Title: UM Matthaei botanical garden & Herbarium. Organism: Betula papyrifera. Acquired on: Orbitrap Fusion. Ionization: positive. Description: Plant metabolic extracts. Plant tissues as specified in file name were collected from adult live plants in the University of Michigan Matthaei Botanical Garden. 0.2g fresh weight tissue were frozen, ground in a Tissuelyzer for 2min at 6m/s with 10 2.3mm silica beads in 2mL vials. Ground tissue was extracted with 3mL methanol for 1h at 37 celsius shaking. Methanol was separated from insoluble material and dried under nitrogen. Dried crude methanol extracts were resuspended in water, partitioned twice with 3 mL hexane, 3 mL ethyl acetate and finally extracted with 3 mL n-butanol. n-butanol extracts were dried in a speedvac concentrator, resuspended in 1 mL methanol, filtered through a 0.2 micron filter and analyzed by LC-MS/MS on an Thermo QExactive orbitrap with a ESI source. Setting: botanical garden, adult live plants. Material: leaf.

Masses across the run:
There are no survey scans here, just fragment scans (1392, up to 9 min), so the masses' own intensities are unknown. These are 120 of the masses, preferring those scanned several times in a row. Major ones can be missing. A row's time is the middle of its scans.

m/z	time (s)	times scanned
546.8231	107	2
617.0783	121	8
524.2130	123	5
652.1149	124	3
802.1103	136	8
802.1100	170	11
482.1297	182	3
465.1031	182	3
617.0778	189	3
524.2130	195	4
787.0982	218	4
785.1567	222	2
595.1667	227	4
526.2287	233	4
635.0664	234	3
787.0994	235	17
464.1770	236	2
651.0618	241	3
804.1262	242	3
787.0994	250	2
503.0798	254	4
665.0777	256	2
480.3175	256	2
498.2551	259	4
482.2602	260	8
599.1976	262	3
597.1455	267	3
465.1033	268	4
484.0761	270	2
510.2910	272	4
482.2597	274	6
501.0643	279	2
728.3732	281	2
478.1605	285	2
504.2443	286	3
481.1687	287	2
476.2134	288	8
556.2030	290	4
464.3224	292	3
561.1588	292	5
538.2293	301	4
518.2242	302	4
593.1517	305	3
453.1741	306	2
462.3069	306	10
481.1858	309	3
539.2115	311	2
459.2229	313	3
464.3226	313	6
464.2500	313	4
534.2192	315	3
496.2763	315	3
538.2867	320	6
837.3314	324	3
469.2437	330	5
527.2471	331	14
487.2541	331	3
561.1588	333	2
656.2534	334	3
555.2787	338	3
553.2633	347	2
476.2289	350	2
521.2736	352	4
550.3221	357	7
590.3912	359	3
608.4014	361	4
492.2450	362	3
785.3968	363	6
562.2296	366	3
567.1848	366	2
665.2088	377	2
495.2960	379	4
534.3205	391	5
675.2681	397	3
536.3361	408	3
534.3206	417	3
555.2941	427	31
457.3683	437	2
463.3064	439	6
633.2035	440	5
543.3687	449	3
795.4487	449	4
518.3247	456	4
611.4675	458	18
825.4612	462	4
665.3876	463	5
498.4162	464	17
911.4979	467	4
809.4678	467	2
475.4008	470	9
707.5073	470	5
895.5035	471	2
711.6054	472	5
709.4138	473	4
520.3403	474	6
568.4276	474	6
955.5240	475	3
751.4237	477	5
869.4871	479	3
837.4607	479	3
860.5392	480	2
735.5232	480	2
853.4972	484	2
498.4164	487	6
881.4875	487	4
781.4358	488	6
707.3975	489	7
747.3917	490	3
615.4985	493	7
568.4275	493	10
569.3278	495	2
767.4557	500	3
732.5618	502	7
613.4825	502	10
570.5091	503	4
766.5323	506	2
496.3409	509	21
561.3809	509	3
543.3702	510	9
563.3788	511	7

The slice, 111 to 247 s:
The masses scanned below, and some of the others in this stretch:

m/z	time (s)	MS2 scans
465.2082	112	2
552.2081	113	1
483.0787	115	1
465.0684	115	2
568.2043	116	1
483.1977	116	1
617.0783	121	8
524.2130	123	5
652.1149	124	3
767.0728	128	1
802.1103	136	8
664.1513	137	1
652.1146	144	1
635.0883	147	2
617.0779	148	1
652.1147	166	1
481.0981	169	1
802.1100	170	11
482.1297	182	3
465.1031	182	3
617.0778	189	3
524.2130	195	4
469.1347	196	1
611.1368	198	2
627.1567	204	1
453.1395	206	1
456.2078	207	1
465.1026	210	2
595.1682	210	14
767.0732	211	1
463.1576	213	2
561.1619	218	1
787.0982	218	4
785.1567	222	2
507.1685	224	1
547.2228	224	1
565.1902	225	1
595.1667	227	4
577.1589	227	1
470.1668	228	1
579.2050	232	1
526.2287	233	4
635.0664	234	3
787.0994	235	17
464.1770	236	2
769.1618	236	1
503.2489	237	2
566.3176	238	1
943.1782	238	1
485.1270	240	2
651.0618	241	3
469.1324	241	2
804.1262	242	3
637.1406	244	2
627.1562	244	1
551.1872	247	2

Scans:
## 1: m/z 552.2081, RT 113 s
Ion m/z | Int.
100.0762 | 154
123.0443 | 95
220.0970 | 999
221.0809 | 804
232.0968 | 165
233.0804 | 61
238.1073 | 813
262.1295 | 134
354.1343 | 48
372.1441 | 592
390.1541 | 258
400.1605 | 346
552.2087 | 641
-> Likely formula C26H33NO12 ([M+H]+, ion C26H34NO12+). (p = 0.81).
Fragment ions: 100.0762 C5H10NO+ | 123.0443 C7H7O2+ | 220.0970 C12H14NO3+ | 221.0809 C12H13O4+ | 232.0968 C13H14NO3+ | 238.1073 C12H16NO4+ | 262.1295 C11H20NO6+ | 354.1343 C20H20NO5+ loss of C6H14O7 | 390.1541 C17H26O10+• | 400.1605 C18H26NO9+ loss of C8H8O3 | 552.2087 C26H34NO12+ precursor

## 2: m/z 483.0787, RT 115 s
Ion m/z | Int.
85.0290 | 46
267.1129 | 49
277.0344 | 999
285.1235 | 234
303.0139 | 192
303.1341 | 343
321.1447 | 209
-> The ion is C20H19O14+. A better scan would help confirm this. (p = 0.90).
Fragment ions: 85.0290 C4H5O2+ | 277.0344 C13H9O7+

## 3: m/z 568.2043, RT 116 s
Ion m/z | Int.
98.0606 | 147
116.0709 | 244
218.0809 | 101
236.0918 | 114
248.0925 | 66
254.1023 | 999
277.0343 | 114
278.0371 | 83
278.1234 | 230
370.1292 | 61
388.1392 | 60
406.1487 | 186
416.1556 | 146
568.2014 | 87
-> Tentative composition C26H34NO13+. This ion alone may not settle the call. (p = 0.66).
Fragment ions: 98.0606 C5H8NO+ | 116.0709 C5H10NO2+ | 218.0809 C12H12NO3+ | 236.0918 C12H14NO4+ | 248.0925 C13H14NO4+ | 254.1023 C12H16NO5+ | 277.0343 C13H9O7+ | 278.1234 C11H20NO7+ | 370.1292 C20H20NO6+ loss of C6H14O7 | 388.1392 C20H22NO7+ loss of C6H12O6 | 406.1487 C17H26O11+• | 416.1556 C18H26NO10+ loss of C8H8O3 | 568.2014 C26H34NO13+ precursor

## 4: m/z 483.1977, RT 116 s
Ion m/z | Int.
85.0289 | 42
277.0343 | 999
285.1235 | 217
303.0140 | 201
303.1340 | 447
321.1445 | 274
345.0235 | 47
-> Likely formula C22H30N2O10 ([M+H]+, ion C22H31N2O10+). A better scan would help confirm this. (p = 0.71).
Fragment ions: 85.0289 C4H5O2+ | 277.0343 C13H9O7+ | 285.1235 C16H17N2O3+ loss of C6H14O7 | 303.1340 C16H19N2O4+ loss of C6H12O6

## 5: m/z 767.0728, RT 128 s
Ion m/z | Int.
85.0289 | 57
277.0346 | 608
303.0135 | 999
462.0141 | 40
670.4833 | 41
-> Tentative composition C34H23O21+.

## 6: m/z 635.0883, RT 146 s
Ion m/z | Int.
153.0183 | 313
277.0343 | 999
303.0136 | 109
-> Likely formula C27H22O18 ([M+H]+, ion C27H23O18+). (p = 0.99). Class: Tannins.
Fragment ions: 153.0183 C7H5O4+ | 277.0343 C13H9O7+

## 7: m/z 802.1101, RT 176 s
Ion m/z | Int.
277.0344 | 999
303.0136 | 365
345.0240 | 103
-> Likely formula C34H24O22 ([M+NH4]+, ion C34H28NO22+). (p = 0.99). Class: Tannins.
Fragment ions: 277.0344 C13H9O7+
Ranked candidates for C34H24O22 [M+NH4]+: Pedunculagin, O=C1OCC2OC(O)C3OC(=O)c4cc(O)c(O)c(O)c4-c4c(cc(O)c(O)c4O)C(=O)OC3C2OC(=O)c2cc(O)c(O)c(O)c2-c2c1cc(O)c(O)c2O: 0.53 | Casuariin, O=C1OCC(O)C(C2OC(=O)c3cc(O)c(O)c(O)c3-c3c(O)c(O)c(O)c4c3C(=O)OC2C4O)OC(=O)c2cc(O)c(O)c(O)c2-c2c1cc(O)c(O)c2O: 0.08 | not listed: 0.39

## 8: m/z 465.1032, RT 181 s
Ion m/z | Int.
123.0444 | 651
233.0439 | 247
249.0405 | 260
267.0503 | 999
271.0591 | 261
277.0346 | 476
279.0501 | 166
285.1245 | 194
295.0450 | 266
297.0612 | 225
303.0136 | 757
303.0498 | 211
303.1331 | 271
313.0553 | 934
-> The ion is C21H21O12+. (p = 1.00).
Fragment ions: 123.0444 C7H7O2+ | 249.0405 C12H9O6+ | 267.0503 C12H11O7+ loss of C9H10O5 | 277.0346 C13H9O7+ loss of C8H12O5 | 279.0501 C13H11O7+ loss of C8H10O5 | 295.0450 C13H11O8+ loss of C8H10O4 | 297.0612 C13H13O8+ loss of C8H8O4

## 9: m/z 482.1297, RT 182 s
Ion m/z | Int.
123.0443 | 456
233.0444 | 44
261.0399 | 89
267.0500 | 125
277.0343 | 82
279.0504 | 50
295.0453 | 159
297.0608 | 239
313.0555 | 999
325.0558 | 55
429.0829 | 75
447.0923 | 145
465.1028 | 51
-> Likely formula C21H20O12 ([M+NH4]+, ion C21H24NO12+). (p = 0.99). Class: Flavonoids.
Fragment ions: 123.0443 C7H7O2+ | 233.0444 C12H9O5+ | 261.0399 C13H9O6+ | 267.0500 C12H11O7+ | 277.0343 C13H9O7+ | 279.0504 C13H11O7+ | 295.0453 C13H11O8+ loss of C8H13NO4 | 297.0608 C13H13O8+ loss of C8H11NO4 | 313.0555 C13H13O9+ loss of C8H11NO3 | 325.0558 C14H13O9+ loss of C7H11NO3 | 429.0829 C21H17O10+ loss of 2 H2O + NH3 | 447.0923 C21H19O11+ loss of H2O + NH3

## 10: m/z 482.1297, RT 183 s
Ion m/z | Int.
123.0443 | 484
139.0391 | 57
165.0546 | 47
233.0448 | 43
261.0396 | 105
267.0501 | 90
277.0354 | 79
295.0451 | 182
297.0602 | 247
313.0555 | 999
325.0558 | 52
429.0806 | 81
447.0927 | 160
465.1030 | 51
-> Likely formula C21H20O12 ([M+NH4]+, ion C21H24NO12+). (p = 0.99). Class: Flavonoids.
Fragment ions: 123.0443 C7H7O2+ | 139.0391 C7H7O3+ | 165.0546 C9H9O3+ | 233.0448 C12H9O5+ | 261.0396 C13H9O6+ | 267.0501 C12H11O7+ | 277.0354 C13H9O7+ | 295.0451 C13H11O8+ loss of C8H13NO4 | 313.0555 C13H13O9+ loss of C8H11NO3 | 325.0558 C14H13O9+ loss of C7H11NO3 | 447.0927 C21H19O11+ loss of H2O + NH3 | 465.1030 C21H21O12+ loss of NH3

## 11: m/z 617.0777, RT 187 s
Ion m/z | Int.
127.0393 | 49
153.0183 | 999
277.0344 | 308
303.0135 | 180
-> The ion is C27H21O17+. (p = 0.99). Class: Tannins.
Fragment ions: 127.0393 C6H7O3+ | 153.0183 C7H5O4+ | 277.0344 C13H9O7+

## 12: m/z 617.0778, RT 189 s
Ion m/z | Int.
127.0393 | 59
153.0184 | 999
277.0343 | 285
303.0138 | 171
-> The ion is C27H21O17+. (p = 0.99). Class: Tannins.
Fragment ions: 127.0393 C6H7O3+ | 153.0184 C7H5O4+ | 277.0343 C13H9O7+

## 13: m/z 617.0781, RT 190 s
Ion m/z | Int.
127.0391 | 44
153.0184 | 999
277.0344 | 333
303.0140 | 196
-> The ion is C27H21O17+. (p = 0.99). Class: Tannins.
Fragment ions: 127.0391 C6H7O3+ | 153.0184 C7H5O4+ | 277.0344 C13H9O7+

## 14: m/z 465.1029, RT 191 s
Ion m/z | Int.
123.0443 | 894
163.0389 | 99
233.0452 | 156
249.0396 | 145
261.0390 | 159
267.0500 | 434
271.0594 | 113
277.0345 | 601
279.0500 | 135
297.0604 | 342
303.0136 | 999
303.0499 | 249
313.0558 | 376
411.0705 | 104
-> Elutes with scan 9, and together they fit one molecule, C21H20O12, as [M+NH4]+ there and [M+H]+ here. That would make the ion C21H21O12+.
Fragment ions: 123.0443 C7H7O2+ | 163.0389 C9H7O3+ | 233.0452 C12H9O5+ | 249.0396 C12H9O6+ | 267.0500 C12H11O7+ loss of C9H10O5 | 277.0345 C13H9O7+ loss of C8H12O5 | 279.0500 C13H11O7+ loss of C8H10O5 | 303.0499 C15H11O7+ loss of C6H10O5 | 313.0558 C13H13O9+ loss of C8H8O3

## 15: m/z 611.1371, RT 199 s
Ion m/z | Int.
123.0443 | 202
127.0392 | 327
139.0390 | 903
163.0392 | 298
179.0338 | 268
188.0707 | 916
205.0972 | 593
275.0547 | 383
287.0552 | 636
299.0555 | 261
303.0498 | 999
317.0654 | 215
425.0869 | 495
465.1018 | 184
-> Formula C23H26ClF3N4O10 ([M+H]+), rings plus double bonds: 11. No structure assigned.
Fragment ions: 188.0707 C11H10NO2+ | 205.0972 C11H13N2O2+

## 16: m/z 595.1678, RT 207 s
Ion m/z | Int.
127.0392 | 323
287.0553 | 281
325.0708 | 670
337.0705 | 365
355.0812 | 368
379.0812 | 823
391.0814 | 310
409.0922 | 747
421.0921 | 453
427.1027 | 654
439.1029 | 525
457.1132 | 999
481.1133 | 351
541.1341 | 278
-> C27H30O15, seen as [M+H]+. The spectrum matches Vicenin 2, O=c1cc(-c2ccc(O)cc2)oc2c(C3OC(CO)C(O)C(O)C3O)c(O)c(C3OC(CO)C(O)C(O)C3O)c(O)c12 (MSI level 2). Compound class: Flavonoids.
Fragment ions: 287.0553 C15H11O6+ | 325.0708 C18H13O6+ | 427.1027 C22H19O9+ loss of C5H12O6 | 457.1132 C23H21O10+ loss of C4H10O5 | 481.1133 C25H21O10+

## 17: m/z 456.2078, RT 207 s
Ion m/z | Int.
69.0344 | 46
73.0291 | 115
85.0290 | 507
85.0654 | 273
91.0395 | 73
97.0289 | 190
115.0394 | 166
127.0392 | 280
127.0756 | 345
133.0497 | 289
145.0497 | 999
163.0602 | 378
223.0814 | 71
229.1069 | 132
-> Likely formula C18H30O12 ([M+NH4]+, ion C18H34NO12+). (p = 0.80).
Fragment ions: 69.0344 C4H5O+ | 73.0291 C3H5O2+ | 85.0290 C4H5O2+ | 85.0654 C5H9O+ | 91.0395 C3H7O3+ | 97.0289 C5H5O2+ | 115.0394 C5H7O3+ | 127.0392 C6H7O3+ | 127.0756 C7H11O2+ | 133.0497 C5H9O4+ | 145.0497 C6H9O4+ | 163.0602 C6H11O5+ | 223.0814 C8H15O7+ | 229.1069 C11H17O5+

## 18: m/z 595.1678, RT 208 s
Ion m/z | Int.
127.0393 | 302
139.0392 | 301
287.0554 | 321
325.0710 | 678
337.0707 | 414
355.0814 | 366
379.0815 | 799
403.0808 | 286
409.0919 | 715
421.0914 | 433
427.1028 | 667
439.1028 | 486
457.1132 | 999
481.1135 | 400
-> Neutral formula C27H30O15 ([M+H]+); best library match Vicenin 2, SMILES O=c1cc(-c2ccc(O)cc2)oc2c(C3OC(CO)C(O)C(O)C3O)c(O)c(C3OC(CO)C(O)C(O)C3O)c(O)c12. Belongs to Flavonoids.
Fragment ions: 287.0554 C15H11O6+ | 325.0710 C18H13O6+ | 355.0814 C19H15O7+ | 427.1028 C22H19O9+ loss of C5H12O6 | 457.1132 C23H21O10+ loss of C4H10O5 | 481.1135 C25H21O10+

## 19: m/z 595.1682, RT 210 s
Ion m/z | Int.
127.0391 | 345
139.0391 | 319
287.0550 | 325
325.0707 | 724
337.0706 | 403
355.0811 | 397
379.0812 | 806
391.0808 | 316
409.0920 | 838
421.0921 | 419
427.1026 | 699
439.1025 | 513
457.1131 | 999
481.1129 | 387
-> Vicenin 2, C27H30O15, [M+H]+, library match (level 2). SMILES O=c1cc(-c2ccc(O)cc2)oc2c(C3OC(CO)C(O)C(O)C3O)c(O)c(C3OC(CO)C(O)C(O)C3O)c(O)c12. (Phenylpropanoids and polyketides / Flavonoids).
Fragment ions: 287.0550 C15H11O6+ | 427.1026 C22H19O9+ loss of C5H12O6 | 457.1131 C23H21O10+ loss of C4H10O5

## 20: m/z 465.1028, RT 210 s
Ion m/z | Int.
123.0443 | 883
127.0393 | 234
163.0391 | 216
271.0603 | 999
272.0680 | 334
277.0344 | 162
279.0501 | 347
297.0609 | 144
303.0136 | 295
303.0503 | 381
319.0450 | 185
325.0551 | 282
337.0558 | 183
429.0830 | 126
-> The ion is C21H21O12+. (p = 1.00).
Fragment ions: 123.0443 C7H7O2+ | 127.0393 C6H7O3+ | 163.0391 C9H7O3+ | 271.0603 C15H11O5+ loss of C6H10O7 | 272.0680 C15H12O5+• | 277.0344 C13H9O7+ loss of C8H12O5 | 279.0501 C13H11O7+ loss of C8H10O5 | 297.0609 C13H13O8+ loss of C8H8O4 | 303.0503 C15H11O7+ loss of C6H10O5 | 319.0450 C15H11O8+ loss of C6H10O4 | 337.0558 C15H13O9+ loss of C6H8O3 | 429.0830 C21H17O10+ loss of 2 H2O

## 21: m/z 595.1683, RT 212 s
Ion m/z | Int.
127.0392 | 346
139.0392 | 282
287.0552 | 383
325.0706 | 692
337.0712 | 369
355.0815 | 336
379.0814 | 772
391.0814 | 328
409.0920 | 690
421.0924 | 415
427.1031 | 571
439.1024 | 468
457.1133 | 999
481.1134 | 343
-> C27H30O15, seen as [M+H]+. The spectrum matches Vicenin 2, O=c1cc(-c2ccc(O)cc2)oc2c(C3OC(CO)C(O)C(O)C3O)c(O)c(C3OC(CO)C(O)C(O)C3O)c(O)c12 (MSI level 2). Compound class: Flavonoids.
Fragment ions: 287.0552 C15H11O6+ | 337.0712 C19H13O6+ | 355.0815 C19H15O7+ | 427.1031 C22H19O9+ loss of C5H12O6 | 457.1133 C23H21O10+ loss of C4H10O5 | 481.1134 C25H21O10+

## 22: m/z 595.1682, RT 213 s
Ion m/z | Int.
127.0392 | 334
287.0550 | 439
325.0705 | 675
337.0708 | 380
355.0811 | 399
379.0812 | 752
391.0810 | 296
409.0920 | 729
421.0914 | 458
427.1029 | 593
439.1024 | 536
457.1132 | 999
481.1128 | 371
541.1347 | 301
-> [M+H]+ of Vicenin 2 (C27H30O15); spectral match. O=c1cc(-c2ccc(O)cc2)oc2c(C3OC(CO)C(O)C(O)C3O)c(O)c(C3OC(CO)C(O)C(O)C3O)c(O)c12. Belongs to Phenylpropanoids and polyketides / Flavonoids.
Fragment ions: 287.0550 C15H11O6+ | 337.0708 C19H13O6+ | 427.1029 C22H19O9+ loss of C5H12O6 | 457.1132 C23H21O10+ loss of C4H10O5 | 541.1347 C27H25O12+ loss of 3 H2O

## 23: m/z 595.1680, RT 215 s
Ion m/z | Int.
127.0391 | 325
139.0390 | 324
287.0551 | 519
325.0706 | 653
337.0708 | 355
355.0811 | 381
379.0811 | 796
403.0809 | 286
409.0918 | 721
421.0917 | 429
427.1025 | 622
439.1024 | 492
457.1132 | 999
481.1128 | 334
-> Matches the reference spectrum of Vicenin 2. Formula C27H30O15, ion [M+H]+, structure O=c1cc(-c2ccc(O)cc2)oc2c(C3OC(CO)C(O)C(O)C3O)c(O)c(C3OC(CO)C(O)C(O)C3O)c(O)c12. No standard was run, so an isomer is possible. Belongs to Phenylpropanoids and polyketides > Flavonoids.
Fragment ions: 287.0551 C15H11O6+ | 337.0708 C19H13O6+ | 427.1025 C22H19O9+ loss of C5H12O6 | 457.1132 C23H21O10+ loss of C4H10O5

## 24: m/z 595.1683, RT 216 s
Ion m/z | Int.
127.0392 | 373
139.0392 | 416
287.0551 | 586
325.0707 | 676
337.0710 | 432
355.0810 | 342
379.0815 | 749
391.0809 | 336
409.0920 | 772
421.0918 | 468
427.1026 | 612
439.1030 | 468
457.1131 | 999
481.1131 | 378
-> Putatively Vicenin 2 (C27H30O15, [M+H]+): O=c1cc(-c2ccc(O)cc2)oc2c(C3OC(CO)C(O)C(O)C3O)c(O)c(C3OC(CO)C(O)C(O)C3O)c(O)c12. Class: Phenylpropanoids and polyketides > Flavonoids.
Fragment ions: 287.0551 C15H11O6+ | 337.0710 C19H13O6+ | 427.1026 C22H19O9+ loss of C5H12O6 | 457.1131 C23H21O10+ loss of C4H10O5 | 481.1131 C25H21O10+

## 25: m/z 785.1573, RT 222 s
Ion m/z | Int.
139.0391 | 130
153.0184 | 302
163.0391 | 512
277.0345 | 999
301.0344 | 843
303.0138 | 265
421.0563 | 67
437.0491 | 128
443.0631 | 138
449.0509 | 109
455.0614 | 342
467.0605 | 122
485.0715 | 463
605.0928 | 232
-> Likely formula C36H32O20 ([M+H]+, ion C36H33O20+). (p = 0.72).
Fragment ions: 139.0391 C7H7O3+ | 153.0184 C7H5O4+ | 163.0391 C9H7O3+ | 277.0345 C13H9O7+ | 301.0344 C15H9O7+ | 421.0563 C22H13O9+ | 443.0631 C21H15O11+ | 449.0509 C23H13O10+ | 455.0614 C22H15O11+ | 605.0928 C30H21O14+ loss of C6H12O6
Ranked candidates for C36H32O20 [M+H]+: Desgalloyl theaflavonin, O=c1c(OC2OC(CO)C(O)C(O)C2O)c(-c2cc(O)c(O)c(O)c2-c2c(C3Oc4cc(O)cc(O)c4CC3O)cc(O)c(O)c2O)oc2cc(O)cc(O)c12: 0.34 | not listed: 0.66

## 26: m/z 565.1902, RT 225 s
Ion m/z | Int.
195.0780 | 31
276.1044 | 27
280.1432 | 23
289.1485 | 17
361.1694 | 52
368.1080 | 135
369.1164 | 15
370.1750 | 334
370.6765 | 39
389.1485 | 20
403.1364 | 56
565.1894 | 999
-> The ion is C25H34NaO13+. A better scan would help confirm this.

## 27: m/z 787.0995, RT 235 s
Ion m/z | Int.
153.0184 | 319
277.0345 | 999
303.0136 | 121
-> Likely formula C34H26O22 ([M+H]+, ion C34H27O22+). (p = 0.98). Class: Tannins.
Fragment ions: 153.0184 C7H5O4+ | 277.0345 C13H9O7+
Ranked candidates for C34H26O22 [M+H]+: Tellimagrandin I, O=C(OC1C(O)OC2COC(=O)c3cc(O)c(O)c(O)c3-c3c(cc(O)c(O)c3O)C(=O)OC2C1OC(=O)c1cc(O)c(O)c(O)c1)c1cc(O)c(O)c(O)c1: 0.11 | O=C(OCC1OC(OC(=O)c2cc(O)c(O)c(O)c2)C(O)C2OC(=O)c3cc(O)c(O)c(O)c3-c3c(cc(O)c(O)c3O)C(=O)OC12)c1cc(O)c(O)c(O)c1: 0.04 | not listed: 0.85

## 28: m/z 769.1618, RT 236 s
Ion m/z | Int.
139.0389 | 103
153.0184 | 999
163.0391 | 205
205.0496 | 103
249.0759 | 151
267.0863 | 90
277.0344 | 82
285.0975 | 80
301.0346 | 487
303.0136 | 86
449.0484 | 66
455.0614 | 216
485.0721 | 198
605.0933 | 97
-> No annotation.

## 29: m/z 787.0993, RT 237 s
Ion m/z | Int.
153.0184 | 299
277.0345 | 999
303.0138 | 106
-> Likely formula C34H26O22 ([M+H]+, ion C34H27O22+). (p = 0.98). Class: Tannins.
Fragment ions: 153.0184 C7H5O4+ | 277.0345 C13H9O7+
Ranked candidates for C34H26O22 [M+H]+: Tellimagrandin I, O=C(OC1C(O)OC2COC(=O)c3cc(O)c(O)c(O)c3-c3c(cc(O)c(O)c3O)C(=O)OC2C1OC(=O)c1cc(O)c(O)c(O)c1)c1cc(O)c(O)c(O)c1: 0.11 | O=C(OCC1OC(OC(=O)c2cc(O)c(O)c(O)c2)C(O)C2OC(=O)c3cc(O)c(O)c(O)c3-c3c(cc(O)c(O)c3O)C(=O)OC12)c1cc(O)c(O)c(O)c1: 0.04 | not listed: 0.85

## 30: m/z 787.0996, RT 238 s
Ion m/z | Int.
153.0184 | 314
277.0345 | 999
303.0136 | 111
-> Likely formula C34H26O22 ([M+H]+, ion C34H27O22+). (p = 0.98). Class: Tannins.
Fragment ions: 153.0184 C7H5O4+ | 277.0345 C13H9O7+
Ranked candidates for C34H26O22 [M+H]+: Tellimagrandin I, O=C(OC1C(O)OC2COC(=O)c3cc(O)c(O)c(O)c3-c3c(cc(O)c(O)c3O)C(=O)OC2C1OC(=O)c1cc(O)c(O)c(O)c1)c1cc(O)c(O)c(O)c1: 0.11 | O=C(OCC1OC(OC(=O)c2cc(O)c(O)c(O)c2)C(O)C2OC(=O)c3cc(O)c(O)c(O)c3-c3c(cc(O)c(O)c3O)C(=O)OC12)c1cc(O)c(O)c(O)c1: 0.04 | not listed: 0.85

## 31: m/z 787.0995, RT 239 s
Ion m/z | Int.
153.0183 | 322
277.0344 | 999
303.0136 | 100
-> Likely formula C34H26O22 ([M+H]+, ion C34H27O22+). (p = 0.98). Class: Tannins.
Fragment ions: 153.0183 C7H5O4+ | 277.0344 C13H9O7+
Ranked candidates for C34H26O22 [M+H]+: Tellimagrandin I, O=C(OC1C(O)OC2COC(=O)c3cc(O)c(O)c(O)c3-c3c(cc(O)c(O)c3O)C(=O)OC2C1OC(=O)c1cc(O)c(O)c(O)c1)c1cc(O)c(O)c(O)c1: 0.11 | O=C(OCC1OC(OC(=O)c2cc(O)c(O)c(O)c2)C(O)C2OC(=O)c3cc(O)c(O)c(O)c3-c3c(cc(O)c(O)c3O)C(=O)OC12)c1cc(O)c(O)c(O)c1: 0.04 | not listed: 0.85

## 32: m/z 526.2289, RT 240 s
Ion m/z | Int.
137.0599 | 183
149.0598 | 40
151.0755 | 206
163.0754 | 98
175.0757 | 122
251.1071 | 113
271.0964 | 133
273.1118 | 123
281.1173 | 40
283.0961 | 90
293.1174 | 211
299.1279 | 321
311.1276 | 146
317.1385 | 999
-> Tentatively 4,7'-Epoxy-3'-methoxy-4',5,9,9'-lignanetetrol 9'-glucoside, COc1cc(C2Oc3c(O)cc(CCCO)cc3C2COC2OC(CO)C(O)C(O)C2O)ccc1O or a related isomer (C25H32O11, [M+NH4]+). (p = 0.52). Class: 2-arylbenzofuran flavonoids.
Fragment ions: 137.0599 C8H9O2+ | 149.0598 C9H9O2+ | 151.0755 C9H11O2+ | 163.0754 C10H11O2+ | 175.0757 C11H11O2+ | 251.1071 C17H15O2+ | 271.0964 C16H15O4+ | 281.1173 C18H17O3+ | 299.1279 C18H19O4+ | 317.1385 C18H21O5+
Ranked candidates for C25H32O11 [M+NH4]+: 4,7'-Epoxy-3'-methoxy-4',5,9,9'-lignanetetrol 9'-glucoside, COc1cc(C2Oc3c(O)cc(CCCO)cc3C2COC2OC(CO)C(O)C(O)C2O)ccc1O: 0.28 | Massonianoside D, COc1cc(C2Oc3c(O)cc(CCCO)cc3C2CO)ccc1OC1OC(CO)C(O)C(O)C1O: 0.04 | not listed: 0.68

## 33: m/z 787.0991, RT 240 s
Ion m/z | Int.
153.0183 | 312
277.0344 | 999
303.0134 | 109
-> Likely formula C34H26O22 ([M+H]+, ion C34H27O22+). (p = 0.98). Class: Tannins.
Fragment ions: 153.0183 C7H5O4+ | 277.0344 C13H9O7+
Ranked candidates for C34H26O22 [M+H]+: Tellimagrandin I, O=C(OC1C(O)OC2COC(=O)c3cc(O)c(O)c(O)c3-c3c(cc(O)c(O)c3O)C(=O)OC2C1OC(=O)c1cc(O)c(O)c(O)c1)c1cc(O)c(O)c(O)c1: 0.11 | O=C(OCC1OC(OC(=O)c2cc(O)c(O)c(O)c2)C(O)C2OC(=O)c3cc(O)c(O)c(O)c3-c3c(cc(O)c(O)c3O)C(=O)OC12)c1cc(O)c(O)c(O)c1: 0.04 | not listed: 0.85

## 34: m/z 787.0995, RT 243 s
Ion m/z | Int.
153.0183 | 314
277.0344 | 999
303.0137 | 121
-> Likely formula C34H26O22 ([M+H]+, ion C34H27O22+). (p = 0.98). Class: Tannins.
Fragment ions: 153.0183 C7H5O4+ | 277.0344 C13H9O7+
Ranked candidates for C34H26O22 [M+H]+: Tellimagrandin I, O=C(OC1C(O)OC2COC(=O)c3cc(O)c(O)c(O)c3-c3c(cc(O)c(O)c3O)C(=O)OC2C1OC(=O)c1cc(O)c(O)c(O)c1)c1cc(O)c(O)c(O)c1: 0.11 | O=C(OCC1OC(OC(=O)c2cc(O)c(O)c(O)c2)C(O)C2OC(=O)c3cc(O)c(O)c(O)c3-c3c(cc(O)c(O)c3O)C(=O)OC12)c1cc(O)c(O)c(O)c1: 0.04 | not listed: 0.85

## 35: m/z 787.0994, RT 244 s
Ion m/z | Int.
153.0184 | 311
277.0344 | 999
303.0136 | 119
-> Likely formula C34H26O22 ([M+H]+, ion C34H27O22+). (p = 0.98). Class: Tannins.
Fragment ions: 153.0184 C7H5O4+ | 277.0344 C13H9O7+
Ranked candidates for C34H26O22 [M+H]+: Tellimagrandin I, O=C(OC1C(O)OC2COC(=O)c3cc(O)c(O)c(O)c3-c3c(cc(O)c(O)c3O)C(=O)OC2C1OC(=O)c1cc(O)c(O)c(O)c1)c1cc(O)c(O)c(O)c1: 0.11 | O=C(OCC1OC(OC(=O)c2cc(O)c(O)c(O)c2)C(O)C2OC(=O)c3cc(O)c(O)c(O)c3-c3c(cc(O)c(O)c3O)C(=O)OC12)c1cc(O)c(O)c(O)c1: 0.04 | not listed: 0.85

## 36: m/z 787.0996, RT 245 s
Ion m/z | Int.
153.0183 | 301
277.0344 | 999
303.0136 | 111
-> Likely formula C34H26O22 ([M+H]+, ion C34H27O22+). (p = 0.98). Class: Tannins.
Fragment ions: 153.0183 C7H5O4+ | 277.0344 C13H9O7+
Ranked candidates for C34H26O22 [M+H]+: Tellimagrandin I, O=C(OC1C(O)OC2COC(=O)c3cc(O)c(O)c(O)c3-c3c(cc(O)c(O)c3O)C(=O)OC2C1OC(=O)c1cc(O)c(O)c(O)c1)c1cc(O)c(O)c(O)c1: 0.11 | O=C(OCC1OC(OC(=O)c2cc(O)c(O)c(O)c2)C(O)C2OC(=O)c3cc(O)c(O)c(O)c3-c3c(cc(O)c(O)c3O)C(=O)OC12)c1cc(O)c(O)c(O)c1: 0.04 | not listed: 0.85

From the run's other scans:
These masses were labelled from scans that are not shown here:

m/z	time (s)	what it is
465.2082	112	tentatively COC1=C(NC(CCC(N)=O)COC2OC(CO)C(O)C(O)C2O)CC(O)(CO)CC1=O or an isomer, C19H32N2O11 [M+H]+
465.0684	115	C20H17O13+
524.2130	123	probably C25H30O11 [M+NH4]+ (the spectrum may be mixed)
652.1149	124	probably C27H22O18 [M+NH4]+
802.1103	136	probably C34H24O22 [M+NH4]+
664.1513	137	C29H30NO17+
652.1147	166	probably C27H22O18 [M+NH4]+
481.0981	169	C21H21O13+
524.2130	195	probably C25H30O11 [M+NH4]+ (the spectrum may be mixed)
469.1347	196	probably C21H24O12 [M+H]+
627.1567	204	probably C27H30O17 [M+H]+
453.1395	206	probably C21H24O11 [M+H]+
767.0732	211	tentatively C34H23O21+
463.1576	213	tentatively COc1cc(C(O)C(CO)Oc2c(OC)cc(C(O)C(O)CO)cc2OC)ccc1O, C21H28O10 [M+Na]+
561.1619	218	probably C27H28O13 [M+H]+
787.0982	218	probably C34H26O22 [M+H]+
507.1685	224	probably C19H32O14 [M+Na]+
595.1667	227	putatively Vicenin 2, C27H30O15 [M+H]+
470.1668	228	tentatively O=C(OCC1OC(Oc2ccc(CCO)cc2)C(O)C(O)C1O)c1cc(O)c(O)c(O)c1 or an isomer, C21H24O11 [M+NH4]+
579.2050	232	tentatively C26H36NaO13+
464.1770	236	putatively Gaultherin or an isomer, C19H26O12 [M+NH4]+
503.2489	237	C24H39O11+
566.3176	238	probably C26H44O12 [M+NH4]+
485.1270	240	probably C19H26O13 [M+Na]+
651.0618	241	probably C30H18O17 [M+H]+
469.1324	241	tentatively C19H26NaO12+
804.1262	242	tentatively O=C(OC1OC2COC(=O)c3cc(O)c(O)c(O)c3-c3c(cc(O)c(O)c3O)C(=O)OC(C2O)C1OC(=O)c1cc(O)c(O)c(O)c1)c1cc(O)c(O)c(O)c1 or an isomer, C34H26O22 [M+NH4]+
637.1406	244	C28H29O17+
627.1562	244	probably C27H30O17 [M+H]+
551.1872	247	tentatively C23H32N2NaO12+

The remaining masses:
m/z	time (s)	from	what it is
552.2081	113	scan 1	probably C26H33NO12 [M+H]+
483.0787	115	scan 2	probably C20H19O14+
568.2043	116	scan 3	tentatively C26H34NO13+
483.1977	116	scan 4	probably C22H30N2O10 [M+H]+
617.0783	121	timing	probably [M+H-H2O]+ of the molecule that gives 652.1149 (C27H22O18)
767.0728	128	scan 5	tentatively C34H23O21+
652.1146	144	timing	probably [M+NH4]+ of the molecule that gives 635.0883 (C27H22O18)
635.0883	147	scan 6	probably C27H22O18 [M+H]+
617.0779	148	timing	probably [M+H-H2O]+ of the molecule that gives 635.0883 (C27H22O18)
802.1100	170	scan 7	probably C34H24O22 [M+NH4]+
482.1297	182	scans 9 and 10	probably C21H20O12 [M+NH4]+
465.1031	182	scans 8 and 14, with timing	probably [M+H]+ of the molecule that gives 482.1297 (C21H20O12)
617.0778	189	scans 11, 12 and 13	C27H21O17+
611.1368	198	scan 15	probably C23H26ClF3N4O10 [M+H]+
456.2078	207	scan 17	probably C18H30O12 [M+NH4]+
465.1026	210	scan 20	C21H21O12+
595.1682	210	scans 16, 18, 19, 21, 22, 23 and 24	putatively Vicenin 2, C27H30O15 [M+H]+
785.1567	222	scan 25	probably C36H32O20 [M+H]+
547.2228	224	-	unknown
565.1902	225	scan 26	probably C25H34NaO13+
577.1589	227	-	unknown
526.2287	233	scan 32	tentatively 4,7'-Epoxy-3'-methoxy-4',5,9,9'-lignanetetrol 9'-glucoside or an isomer, C25H32O11 [M+NH4]+
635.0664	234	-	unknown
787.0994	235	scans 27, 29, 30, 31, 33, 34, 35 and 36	probably C34H26O22 [M+H]+
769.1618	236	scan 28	unknown
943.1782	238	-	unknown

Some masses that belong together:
- At 124 s, 2 masses probably come from one molecule, C27H22O18: 652.1149 [M+NH4]+ and 617.0783 [M+H-H2O]+.
- At 147 s, 3 masses probably come from one molecule, C27H22O18: 635.0883 [M+H]+, 652.1146 [M+NH4]+ and 617.0779 [M+H-H2O]+.
- At 182 s, 2 masses probably come from one molecule, C21H20O12: 482.1297 [M+NH4]+ and 465.1031 [M+H]+.